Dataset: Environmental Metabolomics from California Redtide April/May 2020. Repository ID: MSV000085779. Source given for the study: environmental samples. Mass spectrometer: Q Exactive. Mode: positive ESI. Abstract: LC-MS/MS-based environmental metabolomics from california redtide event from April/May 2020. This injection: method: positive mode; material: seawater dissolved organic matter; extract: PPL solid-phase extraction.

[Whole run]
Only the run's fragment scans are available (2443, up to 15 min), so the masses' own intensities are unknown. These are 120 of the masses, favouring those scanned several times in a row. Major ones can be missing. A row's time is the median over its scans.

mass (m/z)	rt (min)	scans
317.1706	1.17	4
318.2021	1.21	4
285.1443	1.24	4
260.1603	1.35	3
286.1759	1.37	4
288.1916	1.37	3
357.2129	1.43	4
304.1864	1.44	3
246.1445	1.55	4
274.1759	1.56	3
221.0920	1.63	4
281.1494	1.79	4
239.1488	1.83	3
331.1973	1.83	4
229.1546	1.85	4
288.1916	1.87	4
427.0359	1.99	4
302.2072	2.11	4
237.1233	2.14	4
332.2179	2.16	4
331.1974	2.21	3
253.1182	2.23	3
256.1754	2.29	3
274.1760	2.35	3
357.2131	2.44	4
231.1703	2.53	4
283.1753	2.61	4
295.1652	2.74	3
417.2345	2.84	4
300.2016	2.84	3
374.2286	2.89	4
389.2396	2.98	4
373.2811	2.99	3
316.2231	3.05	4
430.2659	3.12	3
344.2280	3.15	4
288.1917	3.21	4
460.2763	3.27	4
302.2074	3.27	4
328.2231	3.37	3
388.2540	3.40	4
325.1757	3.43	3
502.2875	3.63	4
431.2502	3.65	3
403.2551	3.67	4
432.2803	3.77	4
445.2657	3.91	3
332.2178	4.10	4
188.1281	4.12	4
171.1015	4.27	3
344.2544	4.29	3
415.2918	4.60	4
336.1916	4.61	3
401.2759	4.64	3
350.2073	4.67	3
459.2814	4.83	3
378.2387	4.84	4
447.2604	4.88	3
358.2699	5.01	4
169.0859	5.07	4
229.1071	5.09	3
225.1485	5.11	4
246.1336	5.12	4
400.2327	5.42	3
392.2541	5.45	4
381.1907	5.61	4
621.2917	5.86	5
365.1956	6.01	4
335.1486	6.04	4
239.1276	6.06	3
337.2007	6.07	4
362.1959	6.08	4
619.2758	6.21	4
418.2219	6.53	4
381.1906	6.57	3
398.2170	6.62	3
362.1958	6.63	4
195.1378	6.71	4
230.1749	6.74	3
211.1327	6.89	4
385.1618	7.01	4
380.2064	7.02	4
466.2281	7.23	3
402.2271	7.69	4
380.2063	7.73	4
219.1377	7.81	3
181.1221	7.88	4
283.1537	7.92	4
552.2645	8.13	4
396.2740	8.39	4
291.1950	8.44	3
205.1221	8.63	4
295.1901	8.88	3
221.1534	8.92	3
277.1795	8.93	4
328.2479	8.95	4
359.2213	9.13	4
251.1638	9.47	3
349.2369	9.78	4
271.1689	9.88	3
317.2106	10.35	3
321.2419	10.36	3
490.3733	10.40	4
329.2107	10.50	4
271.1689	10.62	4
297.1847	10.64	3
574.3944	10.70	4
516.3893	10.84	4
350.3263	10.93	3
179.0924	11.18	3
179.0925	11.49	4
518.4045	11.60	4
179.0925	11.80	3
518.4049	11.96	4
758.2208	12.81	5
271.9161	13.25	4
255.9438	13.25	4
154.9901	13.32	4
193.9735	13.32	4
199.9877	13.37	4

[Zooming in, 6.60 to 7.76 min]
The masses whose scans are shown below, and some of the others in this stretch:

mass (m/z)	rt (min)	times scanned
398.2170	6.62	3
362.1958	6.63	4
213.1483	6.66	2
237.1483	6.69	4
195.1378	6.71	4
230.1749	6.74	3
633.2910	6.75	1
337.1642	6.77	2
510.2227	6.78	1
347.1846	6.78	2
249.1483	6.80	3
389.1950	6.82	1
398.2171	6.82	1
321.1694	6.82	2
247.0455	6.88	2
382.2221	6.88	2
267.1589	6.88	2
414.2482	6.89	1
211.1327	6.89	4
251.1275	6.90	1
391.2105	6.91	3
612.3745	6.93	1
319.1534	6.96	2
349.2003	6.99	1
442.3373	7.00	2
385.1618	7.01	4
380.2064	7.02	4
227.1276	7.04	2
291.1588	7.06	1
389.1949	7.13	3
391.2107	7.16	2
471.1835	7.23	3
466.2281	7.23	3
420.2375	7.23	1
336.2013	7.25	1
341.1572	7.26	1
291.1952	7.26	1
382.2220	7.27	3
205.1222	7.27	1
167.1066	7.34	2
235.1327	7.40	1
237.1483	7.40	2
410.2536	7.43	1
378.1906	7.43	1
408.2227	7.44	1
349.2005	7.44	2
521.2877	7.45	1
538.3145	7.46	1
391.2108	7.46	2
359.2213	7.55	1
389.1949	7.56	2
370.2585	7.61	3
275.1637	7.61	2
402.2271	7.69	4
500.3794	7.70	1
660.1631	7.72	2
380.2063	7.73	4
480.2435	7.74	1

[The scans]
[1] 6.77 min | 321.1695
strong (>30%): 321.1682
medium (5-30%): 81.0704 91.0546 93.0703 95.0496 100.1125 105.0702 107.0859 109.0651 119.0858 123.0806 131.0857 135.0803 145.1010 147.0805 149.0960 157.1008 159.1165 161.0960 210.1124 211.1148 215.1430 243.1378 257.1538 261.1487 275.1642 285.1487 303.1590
The ion is C18H25O5+.
Peak assignments:
81.0704: C6H9+
91.0546: C7H7+
93.0703: C7H9+
95.0496: C6H7O+
105.0702: C8H9+
107.0859: C8H11+
109.0651: C7H9O+
119.0858: C9H11+
123.0806: C8H11O+ (loss of C10H14O4)
131.0857: C10H11+ (loss of C8H14O5)
135.0803: C9H11O+ (loss of C9H14O4)
145.1010: C11H13+ (loss of C7H12O5)
147.0805: C10H11O+ (loss of C8H14O4)
149.0960: C10H13O+ (loss of C8H12O4)
157.1008: C12H13+ (loss of C6H12O5)
159.1165: C12H15+ (loss of C6H10O5)
161.0960: C11H13O+ (loss of C7H12O4)
215.1430: C15H19O+ (loss of C3H6O4)
243.1378: C16H19O2+ (loss of C2H6O3)
257.1538: C17H21O2+ (loss of CH2O2 + H2O)
261.1487: C16H21O3+ (loss of C2H4O2)
275.1642: C17H23O3+ (loss of CH2O2)
285.1487: C18H21O3+ (loss of 2 H2O)
303.1590: C18H23O4+ (loss of H2O)
321.1682: C18H25O5+ precursor

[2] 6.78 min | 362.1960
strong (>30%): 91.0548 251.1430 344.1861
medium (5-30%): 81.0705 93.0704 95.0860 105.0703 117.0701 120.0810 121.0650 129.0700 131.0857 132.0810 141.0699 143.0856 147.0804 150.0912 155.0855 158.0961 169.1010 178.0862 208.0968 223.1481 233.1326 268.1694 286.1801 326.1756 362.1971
The ion is C20H28NO5+.
Peak assignments:
81.0705: C6H9+
91.0548: C7H7+
93.0704: C7H9+
95.0860: C7H11+
105.0703: C8H9+
117.0701: C9H9+
120.0810: C8H10N+
121.0650: C8H9O+
129.0700: C10H9+
131.0857: C10H11+
132.0810: C9H10N+
141.0699: C11H9+
143.0856: C11H11+
147.0804: C10H11O+
150.0912: C9H12NO+
155.0855: C12H11+
158.0961: C11H12N+
169.1010: C13H13+ (loss of C7H15NO5)
178.0862: C10H12NO2+ (loss of C10H16O3)
208.0968: C11H14NO3+ (loss of C9H14O2)
223.1481: C17H19+ (loss of C3H9NO5)
233.1326: C18H17+
251.1430: C18H19O+
268.1694: C18H22NO+ (loss of C2H6O4)
286.1801: C18H24NO2+ (loss of C2H4O3)
326.1756: C20H24NO3+ (loss of 2 H2O)
344.1861: C20H26NO4+ (loss of H2O)
362.1971: C20H28NO5+ precursor

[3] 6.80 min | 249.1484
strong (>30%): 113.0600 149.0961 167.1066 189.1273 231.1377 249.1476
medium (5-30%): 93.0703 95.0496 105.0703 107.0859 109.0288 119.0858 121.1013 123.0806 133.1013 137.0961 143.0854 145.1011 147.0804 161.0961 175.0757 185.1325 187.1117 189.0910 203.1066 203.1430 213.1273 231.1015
The ion is C15H21O3+.
Peak assignments:
93.0703: C7H9+ (loss of C8H12O3)
95.0496: C6H7O+ (loss of C9H14O2)
105.0703: C8H9+ (loss of C7H12O3)
107.0859: C8H11+ (loss of C7H10O3)
109.0288: C6H5O2+ (loss of C9H16O)
113.0600: C6H9O2+ (loss of C9H12O)
119.0858: C9H11+ (loss of C6H10O3)
121.1013: C9H13+ (loss of C6H8O3)
123.0806: C8H11O+ (loss of C7H10O2)
133.1013: C10H13+ (loss of C5H8O3)
137.0961: C9H13O+ (loss of C6H8O2)
143.0854: C11H11+ (loss of C4H10O3)
145.1011: C11H13+ (loss of C4H8O3)
147.0804: C10H11O+ (loss of C5H10O2)
149.0961: C10H13O+ (loss of C5H8O2)
161.0961: C11H13O+ (loss of C4H8O2)
167.1066: C10H15O2+ (loss of C5H6O)
175.0757: C11H11O2+ (loss of C4H10O)
185.1325: C14H17+ (loss of CH2O2 + H2O)
187.1117: C13H15O+ (loss of C2H6O2)
189.0910: C12H13O2+ (loss of C3H8O)
189.1273: C13H17O+ (loss of C2H4O2)
203.1066: C13H15O2+ (loss of C2H6O)
203.1430: C14H19O+ (loss of CH2O2)
213.1273: C15H17O+ (loss of 2 H2O)
231.1377: C15H19O2+ (loss of H2O)
249.1476: C15H21O3+ precursor

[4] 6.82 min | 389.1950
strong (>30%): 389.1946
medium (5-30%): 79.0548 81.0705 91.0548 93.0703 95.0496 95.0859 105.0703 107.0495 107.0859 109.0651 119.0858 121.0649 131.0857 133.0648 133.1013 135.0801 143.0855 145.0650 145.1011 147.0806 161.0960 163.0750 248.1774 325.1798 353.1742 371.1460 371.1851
The ion is C22H29O6+.
Peak assignments:
79.0548: C6H7+
81.0705: C6H9+
91.0548: C7H7+
93.0703: C7H9+
95.0496: C6H7O+
95.0859: C7H11+
105.0703: C8H9+
107.0495: C7H7O+
107.0859: C8H11+
109.0651: C7H9O+
119.0858: C9H11+
121.0649: C8H9O+
131.0857: C10H11+
133.0648: C9H9O+
133.1013: C10H13+
135.0801: C9H11O+
143.0855: C11H11+
145.0650: C10H9O+
145.1011: C11H13+
147.0806: C10H11O+
161.0960: C11H13O+
163.0750: C10H11O2+
248.1774: C16H24O2+•
325.1798: C21H25O3+ (loss of CH2O2 + H2O)
353.1742: C22H25O4+ (loss of 2 H2O)
371.1851: C22H27O5+ (loss of H2O)
389.1946: C22H29O6+ precursor

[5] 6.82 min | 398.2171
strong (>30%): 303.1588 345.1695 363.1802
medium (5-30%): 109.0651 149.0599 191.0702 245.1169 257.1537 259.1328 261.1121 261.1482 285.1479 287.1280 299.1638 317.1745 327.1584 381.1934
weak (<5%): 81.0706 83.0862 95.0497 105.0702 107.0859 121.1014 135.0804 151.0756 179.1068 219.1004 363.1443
Likely formula C20H28O7 ([M+NH4]+, ion C20H32NO7+).
Peak assignments:
81.0706: C6H9+
83.0862: C6H11+
95.0497: C6H7O+
105.0702: C8H9+
107.0859: C8H11+
109.0651: C7H9O+
121.1014: C9H13+
135.0804: C9H11O+
149.0599: C9H9O2+
151.0756: C9H11O2+
179.1068: C11H15O2+
191.0702: C11H11O3+
257.1537: C17H21O2+
261.1482: C16H21O3+ (loss of C4H11NO4)
285.1479: C18H21O3+
287.1280: C17H19O4+
299.1638: C19H23O3+
303.1588: C18H23O4+
317.1745: C19H25O4+
327.1584: C20H23O4+
345.1695: C20H25O5+ (loss of 2 H2O + NH3)
363.1802: C20H27O6+ (loss of H2O + NH3)

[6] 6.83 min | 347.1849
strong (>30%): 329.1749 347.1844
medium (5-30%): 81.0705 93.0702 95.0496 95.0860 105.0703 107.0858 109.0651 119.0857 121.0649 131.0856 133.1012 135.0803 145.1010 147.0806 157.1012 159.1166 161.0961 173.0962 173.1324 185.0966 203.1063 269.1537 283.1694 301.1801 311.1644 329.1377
The ion is C20H27O5+.
Peak assignments:
81.0705: C6H9+
93.0702: C7H9+
95.0496: C6H7O+
95.0860: C7H11+
105.0703: C8H9+
107.0858: C8H11+
109.0651: C7H9O+
119.0857: C9H11+
121.0649: C8H9O+
131.0856: C10H11+
133.1012: C10H13+
135.0803: C9H11O+
145.1010: C11H13+
147.0806: C10H11O+
157.1012: C12H13+ (loss of C8H14O5)
159.1166: C12H15+ (loss of C8H12O5)
161.0961: C11H13O+ (loss of C9H14O4)
173.0962: C12H13O+ (loss of C8H14O4)
173.1324: C13H17+ (loss of C7H10O5)
185.0966: C13H13O+ (loss of C7H14O4)
203.1063: C13H15O2+ (loss of C7H12O3)
269.1537: C18H21O2+ (loss of C2H6O3)
283.1694: C19H23O2+ (loss of CH2O2 + H2O)
301.1801: C19H25O3+ (loss of CH2O2)
311.1644: C20H23O3+ (loss of 2 H2O)
329.1749: C20H25O4+ (loss of H2O)
347.1844: C20H27O5+ precursor

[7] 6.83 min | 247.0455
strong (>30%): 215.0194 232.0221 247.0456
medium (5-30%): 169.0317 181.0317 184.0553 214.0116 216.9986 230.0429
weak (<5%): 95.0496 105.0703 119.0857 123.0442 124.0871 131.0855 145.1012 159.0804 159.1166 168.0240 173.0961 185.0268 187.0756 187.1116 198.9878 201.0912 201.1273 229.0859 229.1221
Likely formula C10H14O3S2 ([M+H]+, ion C10H15O3S2+).
Possible structures for C10H14O3S2 [M+H]+ (probability):
COc1cc([S+](C)[O-])c(OC)cc1SC (in silico) (0.16)
none of these (0.84)
Peak assignments:
123.0442: C7H7O2+ (loss of C3H8OS2)
169.0317: C8H9O2S+ (loss of C2H6OS)
181.0317: C9H9O2S+
184.0553: C9H12O2S+•
185.0268: C8H9O3S+ (loss of C2H6S)
198.9878: C8H7O2S2+
214.0116: C9H10O2S2+•
215.0194: C9H11O2S2+ (loss of CH4O)
216.9986: C8H9O3S2+ (loss of C2H6)
230.0429: C10H14O2S2+•
232.0221: C9H12O3S2+•
247.0456: C10H15O3S2+ precursor

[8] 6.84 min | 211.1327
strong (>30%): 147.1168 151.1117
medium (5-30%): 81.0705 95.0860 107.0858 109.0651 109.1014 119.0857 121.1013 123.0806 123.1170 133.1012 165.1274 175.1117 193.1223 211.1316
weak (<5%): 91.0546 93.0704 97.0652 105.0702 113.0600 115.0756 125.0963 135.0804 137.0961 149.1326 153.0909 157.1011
Likely formula C12H18O3 ([M+H]+, ion C12H19O3+).
Peak assignments:
81.0705: C6H9+ (loss of C6H10O3)
95.0860: C7H11+ (loss of C5H8O3)
105.0702: C8H9+ (loss of C4H10O3)
107.0858: C8H11+ (loss of C4H8O3)
109.0651: C7H9O+ (loss of C5H10O2)
109.1014: C8H13+ (loss of C4H6O3)
115.0756: C6H11O2+ (loss of C6H8O)
119.0857: C9H11+ (loss of C3H8O3)
121.1013: C9H13+ (loss of C3H6O3)
123.0806: C8H11O+ (loss of C4H8O2)
123.1170: C9H15+ (loss of C3H4O3)
133.1012: C10H13+ (loss of C2H6O3)
137.0961: C9H13O+ (loss of C3H6O2)
147.1168: C11H15+ (loss of CH2O2 + H2O)
151.1117: C10H15O+ (loss of C2H4O2)
153.0909: C9H13O2+ (loss of C3H6O)
157.1011: C12H13+ (loss of 3 H2O)
165.1274: C11H17O+ (loss of CH2O2)
175.1117: C12H15O+ (loss of 2 H2O)
193.1223: C12H17O2+ (loss of H2O)
211.1316: C12H19O3+ precursor

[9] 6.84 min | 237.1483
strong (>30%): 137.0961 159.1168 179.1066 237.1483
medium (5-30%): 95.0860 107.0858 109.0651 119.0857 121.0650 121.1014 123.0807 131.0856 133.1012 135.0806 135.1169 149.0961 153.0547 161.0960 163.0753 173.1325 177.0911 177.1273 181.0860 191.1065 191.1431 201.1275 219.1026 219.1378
Likely formula C14H20O3 ([M+H]+, ion C14H21O3+).
Possible structures for C14H20O3 [M+H]+ (probability):
CC(=O)C=C(C)C12OOC(C=C1C)CC2(C)C (0.39)
CC(=O)C=C(C)C12OC1(C)C1OC1CC2(C)C (0.07)
CC(=O)C=CC12OC1(C)C1(CCC2(C)C)CO1 (0.05)
none of these (0.49)
Peak assignments:
95.0860: C7H11+ (loss of C7H10O3)
107.0858: C8H11+ (loss of C6H10O3)
109.0651: C7H9O+ (loss of C7H12O2)
119.0857: C9H11+ (loss of C5H10O3)
121.0650: C8H9O+ (loss of C6H12O2)
121.1014: C9H13+ (loss of C5H8O3)
123.0807: C8H11O+ (loss of C6H10O2)
131.0856: C10H11+ (loss of C4H10O3)
133.1012: C10H13+ (loss of C4H8O3)
135.0806: C9H11O+ (loss of C5H10O2)
135.1169: C10H15+ (loss of C4H6O3)
137.0961: C9H13O+ (loss of C5H8O2)
149.0961: C10H13O+ (loss of C4H8O2)
153.0547: C8H9O3+ (loss of C6H12)
159.1168: C12H15+ (loss of C2H6O3)
161.0960: C11H13O+ (loss of C3H8O2)
163.0753: C10H11O2+ (loss of C4H10O)
173.1325: C13H17+ (loss of CH2O2 + H2O)
177.0911: C11H13O2+ (loss of C3H8O)
177.1273: C12H17O+ (loss of C2H4O2)
179.1066: C11H15O2+ (loss of C3H6O)
181.0860: C10H13O3+ (loss of C4H8)
191.1065: C12H15O2+ (loss of C2H6O)
191.1431: C13H19O+ (loss of CH2O2)
201.1275: C14H17O+ (loss of 2 H2O)
219.1378: C14H19O2+ (loss of H2O)
237.1483: C14H21O3+ precursor

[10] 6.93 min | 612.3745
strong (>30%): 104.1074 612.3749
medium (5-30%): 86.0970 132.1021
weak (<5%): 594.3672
Small ions: 132.1021 C6H14NO2+, 104.1074 C5H14NO+, 86.0970 C5H12N+. Commonly read as 104.1074 (choline), though other structures fit.

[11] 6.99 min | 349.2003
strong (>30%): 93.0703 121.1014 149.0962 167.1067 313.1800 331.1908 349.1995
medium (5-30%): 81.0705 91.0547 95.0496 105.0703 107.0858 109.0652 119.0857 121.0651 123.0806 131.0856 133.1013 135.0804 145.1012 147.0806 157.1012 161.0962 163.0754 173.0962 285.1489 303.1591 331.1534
The ion is C20H29O5+.
Peak assignments:
81.0705: C6H9+
91.0547: C7H7+
93.0703: C7H9+
95.0496: C6H7O+
105.0703: C8H9+
107.0858: C8H11+
109.0652: C7H9O+
119.0857: C9H11+
121.0651: C8H9O+
121.1014: C9H13+
123.0806: C8H11O+
131.0856: C10H11+
133.1013: C10H13+
135.0804: C9H11O+
145.1012: C11H13+
147.0806: C10H11O+
149.0962: C10H13O+
157.1012: C12H13+ (loss of C8H16O5)
161.0962: C11H13O+ (loss of C9H16O4)
163.0754: C10H11O2+ (loss of C10H18O3)
167.1067: C10H15O2+ (loss of C10H14O3)
173.0962: C12H13O+ (loss of C8H16O4)
285.1489: C18H21O3+
303.1591: C18H23O4+ (loss of C2H6O)
313.1800: C20H25O3+ (loss of 2 H2O)
331.1908: C20H27O4+ (loss of H2O)
349.1995: C20H29O5+ precursor

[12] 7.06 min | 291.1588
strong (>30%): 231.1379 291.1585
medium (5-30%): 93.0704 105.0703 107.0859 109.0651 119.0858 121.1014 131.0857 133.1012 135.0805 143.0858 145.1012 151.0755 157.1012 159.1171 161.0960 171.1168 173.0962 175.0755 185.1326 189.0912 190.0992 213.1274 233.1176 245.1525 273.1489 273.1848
The ion is C17H23O4+.
Peak assignments:
93.0704: C7H9+ (loss of C10H14O4)
105.0703: C8H9+ (loss of C9H14O4)
107.0859: C8H11+ (loss of C9H12O4)
109.0651: C7H9O+ (loss of C10H14O3)
119.0858: C9H11+ (loss of C8H12O4)
121.1014: C9H13+ (loss of C8H10O4)
131.0857: C10H11+ (loss of C7H12O4)
133.1012: C10H13+ (loss of C7H10O4)
135.0805: C9H11O+ (loss of C8H12O3)
143.0858: C11H11+ (loss of C6H12O4)
145.1012: C11H13+ (loss of C6H10O4)
151.0755: C9H11O2+ (loss of C8H12O2)
157.1012: C12H13+ (loss of C5H10O4)
159.1171: C12H15+ (loss of C5H8O4)
161.0960: C11H13O+ (loss of C6H10O3)
171.1168: C13H15+ (loss of C4H8O4)
173.0962: C12H13O+ (loss of C5H10O3)
175.0755: C11H11O2+ (loss of C6H12O2)
185.1326: C14H17+ (loss of C3H6O4)
189.0912: C12H13O2+ (loss of C5H10O2)
190.0992: C12H14O2+•
213.1274: C15H17O+ (loss of C2H6O3)
231.1379: C15H19O2+ (loss of C2H4O2)
233.1176: C14H17O3+ (loss of C3H6O)
273.1489: C17H21O3+ (loss of H2O)
291.1585: C17H23O4+ precursor

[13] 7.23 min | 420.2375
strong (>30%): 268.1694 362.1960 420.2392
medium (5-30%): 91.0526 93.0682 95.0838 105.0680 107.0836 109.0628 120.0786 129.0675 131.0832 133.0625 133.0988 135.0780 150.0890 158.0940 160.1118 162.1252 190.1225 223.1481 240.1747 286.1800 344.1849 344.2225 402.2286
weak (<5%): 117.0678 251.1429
Likely formula C23H33NO6 ([M+H]+, ion C23H34NO6+).
Peak assignments:
160.1118: C11H14N+
190.1225: C12H16NO+
223.1481: C17H19+ (loss of C6H15NO6)
240.1747: C17H22N+ (loss of C6H12O6)
268.1694: C18H22NO+ (loss of C5H12O5)
286.1800: C18H24NO2+ (loss of C5H10O4)
344.1849: C20H26NO4+ (loss of C3H8O2)
344.2225: C21H30NO3+ (loss of C2H4O3)
362.1960: C20H28NO5+ (loss of C3H6O)
402.2286: C23H32NO5+ (loss of H2O)
420.2392: C23H34NO6+ precursor

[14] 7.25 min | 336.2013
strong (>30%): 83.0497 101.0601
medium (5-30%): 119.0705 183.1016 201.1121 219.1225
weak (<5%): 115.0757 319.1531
The ion is C15H30NO7+.
Peak assignments:
83.0497: C5H7O+
101.0601: C5H9O2+
119.0705: C5H11O3+
183.1016: C10H15O3+
201.1121: C10H17O4+ (loss of C5H13NO3)
219.1225: C10H19O5+ (loss of C5H11NO2)

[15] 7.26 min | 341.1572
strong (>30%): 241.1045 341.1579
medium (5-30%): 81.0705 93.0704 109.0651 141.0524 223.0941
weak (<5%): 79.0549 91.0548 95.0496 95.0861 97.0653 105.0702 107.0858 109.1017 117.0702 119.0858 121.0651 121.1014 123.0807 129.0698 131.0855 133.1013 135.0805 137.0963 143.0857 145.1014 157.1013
Likely formula C15H26O7 ([M+Na]+, ion C15H26NaO7+). This ion alone may not settle the call.
Peak assignments:
79.0549: C6H7+
81.0705: C6H9+
91.0548: C7H7+
93.0704: C7H9+
95.0496: C6H7O+
95.0861: C7H11+
97.0653: C6H9O+
105.0702: C8H9+
107.0858: C8H11+
109.0651: C7H9O+
109.1017: C8H13+
117.0702: C9H9+
119.0858: C9H11+
121.0651: C8H9O+
121.1014: C9H13+
123.0807: C8H11O+
129.0698: C10H9+
131.0855: C10H11+
133.1013: C10H13+
135.0805: C9H11O+
137.0963: C9H13O+
141.0524: C5H10NaO3+
143.0857: C11H11+
145.1014: C11H13+
157.1013: C12H13+
223.0941: C10H16NaO4+ (loss of C5H10O3)
241.1045: C10H18NaO5+ (loss of C5H8O2)
341.1579: C15H26NaO7+ precursor

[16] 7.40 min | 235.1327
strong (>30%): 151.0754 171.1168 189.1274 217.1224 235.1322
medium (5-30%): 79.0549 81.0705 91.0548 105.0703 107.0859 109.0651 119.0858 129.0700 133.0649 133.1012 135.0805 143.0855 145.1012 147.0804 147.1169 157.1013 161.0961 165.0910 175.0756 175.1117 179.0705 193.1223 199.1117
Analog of Terrecyclic Acid (C=C1C(=O)CC2C3CCC(C(=O)O)C12CC3(C)C); mass difference -14.0157, -CH2. 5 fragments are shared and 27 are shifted. Formula C14H18O3, [M+H]+. Reads as one CH2 fewer (demethylated form or lower homolog). The formula is firmer than the structure.
Peak assignments:
79.0549: C6H7+ (loss of C8H12O3)
81.0705: C6H9+ (loss of C8H10O3)
91.0548: C7H7+ (loss of C7H12O3)
105.0703: C8H9+ (loss of C6H10O3)
107.0859: C8H11+ (loss of C6H8O3)
109.0651: C7H9O+ (loss of C7H10O2)
119.0858: C9H11+ (loss of C5H8O3)
129.0700: C10H9+ (loss of C4H10O3)
133.0649: C9H9O+ (loss of C5H10O2)
133.1012: C10H13+ (loss of C4H6O3)
143.0855: C11H11+ (loss of C3H8O3)
145.1012: C11H13+ (loss of C3H6O3)
147.0804: C10H11O+ (loss of C4H8O2)
147.1169: C11H15+ (loss of C3H4O3)
151.0754: C9H11O2+ (loss of C5H8O)
157.1013: C12H13+ (loss of C2H6O3)
161.0961: C11H13O+ (loss of C3H6O2)
165.0910: C10H13O2+ (loss of C4H6O)
171.1168: C13H15+ (loss of CH2O2 + H2O)
175.0756: C11H11O2+ (loss of C3H8O)
175.1117: C12H15O+ (loss of C2H4O2)
179.0705: C10H11O3+ (loss of C4H8)
189.1274: C13H17O+ (loss of CH2O2)
193.1223: C12H17O2+ (loss of C2H2O)
199.1117: C14H15O+ (loss of 2 H2O)
217.1224: C14H17O2+ (loss of H2O)
235.1322: C14H19O3+ precursor

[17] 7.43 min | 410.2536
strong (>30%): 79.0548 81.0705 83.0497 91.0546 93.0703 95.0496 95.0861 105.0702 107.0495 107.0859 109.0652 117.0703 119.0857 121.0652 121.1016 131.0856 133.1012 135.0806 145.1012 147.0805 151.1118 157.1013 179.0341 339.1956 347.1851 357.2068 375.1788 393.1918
Likely formula C22H32O6 ([M+NH4]+, ion C22H36NO6+).
Peak assignments:
79.0548: C6H7+
81.0705: C6H9+
83.0497: C5H7O+
91.0546: C7H7+
93.0703: C7H9+
95.0496: C6H7O+
95.0861: C7H11+
105.0702: C8H9+
107.0495: C7H7O+
107.0859: C8H11+
109.0652: C7H9O+
117.0703: C9H9+
119.0857: C9H11+
121.0652: C8H9O+
121.1016: C9H13+
131.0856: C10H11+
133.1012: C10H13+
135.0806: C9H11O+
145.1012: C11H13+
147.0805: C10H11O+
151.1118: C10H15O+
157.1013: C12H13+
179.0341: C9H7O4+
339.1956: C22H27O3+
347.1851: C20H27O5+
357.2068: C22H29O4+ (loss of 2 H2O + NH3)

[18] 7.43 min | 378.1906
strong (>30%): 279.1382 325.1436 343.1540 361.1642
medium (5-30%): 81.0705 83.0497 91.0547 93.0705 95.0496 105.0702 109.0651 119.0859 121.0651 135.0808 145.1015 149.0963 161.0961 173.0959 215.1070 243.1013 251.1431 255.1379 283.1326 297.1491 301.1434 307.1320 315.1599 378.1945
Likely formula C20H24O6 ([M+NH4]+, ion C20H28NO6+).
Peak assignments:
81.0705: C6H9+
83.0497: C5H7O+
91.0547: C7H7+
93.0705: C7H9+
95.0496: C6H7O+
105.0702: C8H9+
109.0651: C7H9O+
119.0859: C9H11+
121.0651: C8H9O+
135.0808: C9H11O+
145.1015: C11H13+
149.0963: C10H13O+
161.0961: C11H13O+
173.0959: C12H13O+
215.1070: C14H15O2+ (loss of C6H13NO4)
243.1013: C15H15O3+ (loss of C5H13NO3)
251.1431: C18H19O+
255.1379: C17H19O2+ (loss of C3H9NO4)
279.1382: C19H19O2+
283.1326: C18H19O3+
297.1491: C19H21O3+
301.1434: C18H21O4+ (loss of C2H7NO2)
315.1599: C19H23O4+ (loss of CH5NO2)
325.1436: C20H21O4+ (loss of 2 H2O + NH3)
343.1540: C20H23O5+ (loss of H2O + NH3)
361.1642: C20H25O6+ (loss of NH3)
378.1945: C20H28NO6+ precursor

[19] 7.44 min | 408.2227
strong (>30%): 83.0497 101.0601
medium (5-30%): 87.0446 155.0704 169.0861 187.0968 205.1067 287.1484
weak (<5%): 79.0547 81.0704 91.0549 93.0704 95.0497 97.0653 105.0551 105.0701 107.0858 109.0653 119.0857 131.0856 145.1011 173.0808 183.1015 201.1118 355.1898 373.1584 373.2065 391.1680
Likely formula C18H30O9 ([M+NH4]+, ion C18H34NO9+). Likely class: Carboxylic acids and derivatives.
Peak assignments:
83.0497: C5H7O+
87.0446: C4H7O2+
93.0704: C7H9+
101.0601: C5H9O2+
105.0551: C4H9O3+
105.0701: C8H9+
155.0704: C8H11O3+
169.0861: C9H13O3+
183.1015: C10H15O3+
187.0968: C9H15O4+
201.1118: C10H17O4+
205.1067: C9H17O5+
287.1484: C14H23O6+ (loss of C4H11NO3)

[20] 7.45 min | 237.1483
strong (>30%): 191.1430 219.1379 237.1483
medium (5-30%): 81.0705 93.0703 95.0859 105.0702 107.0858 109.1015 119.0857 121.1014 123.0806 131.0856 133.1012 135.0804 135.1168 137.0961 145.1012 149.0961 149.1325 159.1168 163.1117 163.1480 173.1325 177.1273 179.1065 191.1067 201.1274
Level 3: related to the [M+H]+ ion of Damsin, C=C1C(=O)OC2C1CCC(C)C1CCC(=O)C12C, with -C (-12.0000 Da). (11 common, 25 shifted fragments) Likely C14H20O3, observed as [M+H]+. Treat the relationship as a lead only.
Peak assignments:
81.0705: C6H9+ (loss of C8H12O3)
93.0703: C7H9+ (loss of C7H12O3)
95.0859: C7H11+ (loss of C7H10O3)
105.0702: C8H9+ (loss of C6H12O3)
107.0858: C8H11+ (loss of C6H10O3)
109.1015: C8H13+ (loss of C6H8O3)
119.0857: C9H11+ (loss of C5H10O3)
121.1014: C9H13+ (loss of C5H8O3)
123.0806: C8H11O+ (loss of C6H10O2)
131.0856: C10H11+ (loss of C4H10O3)
133.1012: C10H13+ (loss of C4H8O3)
135.0804: C9H11O+ (loss of C5H10O2)
135.1168: C10H15+ (loss of C4H6O3)
137.0961: C9H13O+ (loss of C5H8O2)
145.1012: C11H13+ (loss of C3H8O3)
149.0961: C10H13O+ (loss of C4H8O2)
149.1325: C11H17+ (loss of C3H4O3)
159.1168: C12H15+ (loss of C2H6O3)
163.1117: C11H15O+ (loss of C3H6O2)
163.1480: C12H19+ (loss of C2H2O3)
173.1325: C13H17+ (loss of CH2O2 + H2O)
177.1273: C12H17O+ (loss of C2H4O2)
179.1065: C11H15O2+ (loss of C3H6O)
191.1067: C12H15O2+ (loss of C2H6O)
191.1430: C13H19O+ (loss of CH2O2)
201.1274: C14H17O+ (loss of 2 H2O)
219.1379: C14H19O2+ (loss of H2O)
237.1483: C14H21O3+ precursor

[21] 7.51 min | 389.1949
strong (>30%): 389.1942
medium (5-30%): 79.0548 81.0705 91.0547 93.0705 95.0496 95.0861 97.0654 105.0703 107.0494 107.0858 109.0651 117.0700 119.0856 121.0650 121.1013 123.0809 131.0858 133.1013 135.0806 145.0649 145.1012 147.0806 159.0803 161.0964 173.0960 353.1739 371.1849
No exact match. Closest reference: Atranone B, COC1=C(C(C)C)C2CC=C(C)C3OC(C)(O)C4C(=O)OC(=C(C)CCC2(C)OC1=O)C34 ([M+H]+ 447.2377), shifted by -58.0419 (-C3H6O). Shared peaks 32, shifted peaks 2. That gives C22H28O6 ([M+H]+). Treat the relationship as a lead only.
Peak assignments:
79.0548: C6H7+
81.0705: C6H9+
91.0547: C7H7+
93.0705: C7H9+
95.0496: C6H7O+
95.0861: C7H11+
97.0654: C6H9O+
105.0703: C8H9+
107.0858: C8H11+
109.0651: C7H9O+
117.0700: C9H9+
119.0856: C9H11+
121.0650: C8H9O+
121.1013: C9H13+
123.0809: C8H11O+
131.0858: C10H11+
133.1013: C10H13+
135.0806: C9H11O+
145.1012: C11H13+
147.0806: C10H11O+
159.0803: C11H11O+
161.0964: C11H13O+
173.0960: C12H13O+
389.1942: C22H29O6+ precursor

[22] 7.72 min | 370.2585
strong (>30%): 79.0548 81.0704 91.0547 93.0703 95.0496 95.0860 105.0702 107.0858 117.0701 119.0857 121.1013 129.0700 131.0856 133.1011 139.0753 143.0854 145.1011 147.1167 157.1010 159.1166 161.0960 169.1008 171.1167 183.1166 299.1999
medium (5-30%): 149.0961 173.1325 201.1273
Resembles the [M+NH4]+ spectrum of 7-hydroxy-1,4a-dimethyl-9-oxo-7-propan-2-yl-2,3,4,4b,5,6,10,10a-octahydrophenanthrene-1-carboxylic acid (CC(C)C1(O)C=C2C(=O)CC3C(C)(C(=O)O)CCCC3(C)C2CC1, m/z 352.2482); the precursor differs by +H2O. (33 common, 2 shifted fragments) That gives C20H36NO5+. Treat the relationship as a lead only.
Peak assignments:
79.0548: C6H7+
81.0704: C6H9+
91.0547: C7H7+
93.0703: C7H9+
95.0496: C6H7O+
95.0860: C7H11+
105.0702: C8H9+
107.0858: C8H11+
117.0701: C9H9+
119.0857: C9H11+
121.1013: C9H13+
129.0700: C10H9+
131.0856: C10H11+
133.1011: C10H13+
139.0753: C8H11O2+
143.0854: C11H11+
145.1011: C11H13+
147.1167: C11H15+
149.0961: C10H13O+
157.1010: C12H13+
159.1166: C12H15+
161.0960: C11H13O+
169.1008: C13H13+
171.1167: C13H15+
173.1325: C13H17+
183.1166: C14H15+
201.1273: C14H17O+

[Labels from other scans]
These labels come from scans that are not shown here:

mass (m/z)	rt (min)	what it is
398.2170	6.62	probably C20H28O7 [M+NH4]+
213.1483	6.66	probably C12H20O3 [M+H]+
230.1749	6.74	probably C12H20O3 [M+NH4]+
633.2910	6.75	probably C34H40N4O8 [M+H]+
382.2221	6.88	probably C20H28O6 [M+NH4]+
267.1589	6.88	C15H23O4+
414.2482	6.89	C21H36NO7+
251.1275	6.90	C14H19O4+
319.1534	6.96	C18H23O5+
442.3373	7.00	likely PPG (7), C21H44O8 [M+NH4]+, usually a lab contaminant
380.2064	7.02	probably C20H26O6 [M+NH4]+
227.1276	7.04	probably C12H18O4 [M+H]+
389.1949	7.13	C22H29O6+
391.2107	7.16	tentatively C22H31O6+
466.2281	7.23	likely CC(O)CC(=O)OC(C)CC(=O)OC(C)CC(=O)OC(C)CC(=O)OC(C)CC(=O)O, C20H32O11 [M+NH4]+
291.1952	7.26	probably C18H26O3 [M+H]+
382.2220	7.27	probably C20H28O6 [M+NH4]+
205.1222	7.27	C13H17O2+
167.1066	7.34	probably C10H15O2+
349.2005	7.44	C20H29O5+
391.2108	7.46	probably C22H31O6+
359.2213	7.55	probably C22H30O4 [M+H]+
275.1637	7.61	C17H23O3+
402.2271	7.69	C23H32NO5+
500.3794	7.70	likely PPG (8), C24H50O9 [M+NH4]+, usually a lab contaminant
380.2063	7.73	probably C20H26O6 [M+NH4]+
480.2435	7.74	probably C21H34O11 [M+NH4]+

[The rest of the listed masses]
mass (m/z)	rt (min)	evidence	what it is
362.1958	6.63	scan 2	C20H28NO5+
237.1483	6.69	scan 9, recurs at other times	probably C14H20O3 [M+H]+ (perhaps background, or a peak's tail)
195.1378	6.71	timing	probably [M+H-H2O]+ of the molecule that gives 213.1483 (C12H20O3)
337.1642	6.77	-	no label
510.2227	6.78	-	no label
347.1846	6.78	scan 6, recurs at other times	C20H27O5+ (perhaps background, or a peak's tail)
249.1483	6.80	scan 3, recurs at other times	C15H21O3+ (perhaps background, or a peak's tail)
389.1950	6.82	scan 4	C22H29O6+
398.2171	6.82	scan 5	probably C20H28O7 [M+NH4]+
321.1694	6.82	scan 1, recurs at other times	C18H25O5+ (perhaps background, or a peak's tail)
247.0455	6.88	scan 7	probably C10H14O3S2 [M+H]+
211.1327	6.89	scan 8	probably C12H18O3 [M+H]+
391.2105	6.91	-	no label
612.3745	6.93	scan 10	no label
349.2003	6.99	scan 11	C20H29O5+
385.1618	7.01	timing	probably [M+Na]+ of the molecule that gives 380.2064 (C20H26O6)
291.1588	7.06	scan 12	C17H23O4+
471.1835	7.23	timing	probably [M+Na]+ of the molecule that gives 466.2281 (C20H32O11)
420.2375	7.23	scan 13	probably C23H33NO6 [M+H]+
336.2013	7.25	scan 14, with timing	probably [M+NH4]+ of the molecule that gives 341.1572 (C15H26O7)
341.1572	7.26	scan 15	probably C15H26O7 [M+Na]+
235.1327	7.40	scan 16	probably C14H18O3 [M+H]+
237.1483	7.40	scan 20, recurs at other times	probably C14H20O3 [M+H]+ (perhaps background, or a peak's tail)
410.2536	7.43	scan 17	probably C22H32O6 [M+NH4]+
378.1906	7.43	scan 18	probably C20H24O6 [M+NH4]+
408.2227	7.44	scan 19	probably C18H30O9 [M+NH4]+
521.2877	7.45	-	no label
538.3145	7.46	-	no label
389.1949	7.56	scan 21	probably C22H28O6 [M+H]+
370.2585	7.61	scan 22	C20H36NO5+
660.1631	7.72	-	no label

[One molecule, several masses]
- At 6.66 min, 2 masses probably come from one molecule, C12H20O3: 213.1483 [M+H]+ and 195.1378 [M+H-H2O]+.
- At 7.02 min, 2 masses probably come from one molecule, C20H26O6: 380.2064 [M+NH4]+ and 385.1618 [M+Na]+.
- At 7.23 min, 2 masses probably come from one molecule, likely CC(O)CC(=O)OC(C)CC(=O)OC(C)CC(=O)OC(C)CC(=O)OC(C)CC(=O)O (C20H32O11): 466.2281 [M+NH4]+ and 471.1835 [M+Na]+.
- At 7.26 min, 2 masses probably come from one molecule, C15H26O7: 341.1572 [M+Na]+ and 336.2013 [M+NH4]+.